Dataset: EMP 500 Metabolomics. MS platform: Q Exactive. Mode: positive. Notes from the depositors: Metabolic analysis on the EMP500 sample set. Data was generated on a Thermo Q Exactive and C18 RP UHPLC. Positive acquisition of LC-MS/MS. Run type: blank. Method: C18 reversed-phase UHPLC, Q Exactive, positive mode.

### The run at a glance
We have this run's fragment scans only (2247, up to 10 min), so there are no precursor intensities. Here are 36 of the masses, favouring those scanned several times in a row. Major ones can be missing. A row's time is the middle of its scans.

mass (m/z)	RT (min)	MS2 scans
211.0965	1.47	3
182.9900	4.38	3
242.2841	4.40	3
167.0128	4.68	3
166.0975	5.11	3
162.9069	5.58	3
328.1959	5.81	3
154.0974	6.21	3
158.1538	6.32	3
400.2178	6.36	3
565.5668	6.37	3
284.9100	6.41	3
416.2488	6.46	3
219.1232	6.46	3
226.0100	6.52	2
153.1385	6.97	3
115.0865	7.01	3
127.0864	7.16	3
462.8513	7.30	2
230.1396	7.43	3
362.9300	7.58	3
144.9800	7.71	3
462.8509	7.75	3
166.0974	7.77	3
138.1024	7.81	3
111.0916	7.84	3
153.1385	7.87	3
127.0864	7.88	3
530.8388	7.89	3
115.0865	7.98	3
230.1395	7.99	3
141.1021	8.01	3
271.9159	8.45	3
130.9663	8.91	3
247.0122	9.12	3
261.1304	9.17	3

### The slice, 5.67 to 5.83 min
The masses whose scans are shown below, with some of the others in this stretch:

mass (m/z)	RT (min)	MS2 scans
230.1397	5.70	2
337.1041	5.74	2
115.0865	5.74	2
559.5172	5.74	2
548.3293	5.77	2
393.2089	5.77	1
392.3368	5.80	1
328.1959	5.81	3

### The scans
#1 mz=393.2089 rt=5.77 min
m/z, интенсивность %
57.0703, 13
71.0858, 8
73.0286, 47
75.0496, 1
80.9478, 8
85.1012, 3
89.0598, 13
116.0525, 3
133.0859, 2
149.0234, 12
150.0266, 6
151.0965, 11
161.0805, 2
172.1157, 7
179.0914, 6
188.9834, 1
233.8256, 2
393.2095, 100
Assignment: [M+Na]+ of C16H34O9, probably Octaethylene glycol, OCCOCCOCCOCCOCCOCCOCCOCCO. Confidence 0.84. Likely class: Organooxygen compounds. Another ion of the same compound would help confirm this.
Annotated peaks: 393.2095 precursor; 179.0914 C7H15O5+; 151.0965 C6H15O4+ (*OCCOCCOCCO); 149.0234 C8H5O3+; 89.0598 C4H9O2+ (*CCOCCO); 85.1012 C6H13+; 73.0286 C3H5O2+; 71.0858 C5H11+; 57.0703 C4H9+

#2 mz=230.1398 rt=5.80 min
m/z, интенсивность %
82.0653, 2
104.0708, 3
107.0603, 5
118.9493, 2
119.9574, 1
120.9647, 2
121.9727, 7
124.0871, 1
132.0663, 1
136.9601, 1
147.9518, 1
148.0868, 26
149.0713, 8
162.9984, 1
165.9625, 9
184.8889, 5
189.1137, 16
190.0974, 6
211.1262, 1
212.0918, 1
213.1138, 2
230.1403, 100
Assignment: Tentative composition C12H16N5+. Confidence 0.79. Likely class: Diazines. This scan alone may not settle the call.
Annotated peaks: 230.1403 precursor; 213.1138 C12H13N4+; 189.1137 C10H13N4+; 148.0868 C8H10N3+; 124.0871 C6H10N3+; 107.0603 C6H7N2+; 82.0653 C5H8N+

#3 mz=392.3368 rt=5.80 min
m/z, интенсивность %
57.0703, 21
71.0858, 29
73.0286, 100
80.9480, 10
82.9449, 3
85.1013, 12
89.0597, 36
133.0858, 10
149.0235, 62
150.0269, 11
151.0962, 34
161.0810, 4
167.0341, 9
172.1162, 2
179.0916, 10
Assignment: C21H46NO5+; most likely C21H42O5 as [M+NH4]+. No structure assigned. Confidence 0.78.
Annotated peaks: 179.0916 C7H15O5+; 161.0810 C7H13O4+; 151.0962 C6H15O4+; 85.1013 C6H13+; 73.0286 C3H5O2+; 71.0858 C5H11+; 57.0703 C4H9+
Structure candidates for C21H42O5 [M+NH4]+, most likely first: 0.19 CCCCCCCCCCCCCCOCCOCCOCCOC=O (in silico); 0.81 none of these

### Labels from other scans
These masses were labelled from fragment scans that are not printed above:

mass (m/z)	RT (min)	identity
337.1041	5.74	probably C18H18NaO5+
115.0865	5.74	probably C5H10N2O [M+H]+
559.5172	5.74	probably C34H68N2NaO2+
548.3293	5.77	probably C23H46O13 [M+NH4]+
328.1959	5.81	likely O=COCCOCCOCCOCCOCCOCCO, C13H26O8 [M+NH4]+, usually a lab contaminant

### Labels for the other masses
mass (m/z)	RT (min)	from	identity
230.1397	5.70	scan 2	tentatively C12H16N5+
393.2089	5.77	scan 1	likely Octaethylene glycol, C16H34O9 [M+Na]+, usually a lab contaminant
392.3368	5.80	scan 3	probably C21H42O5 [M+NH4]+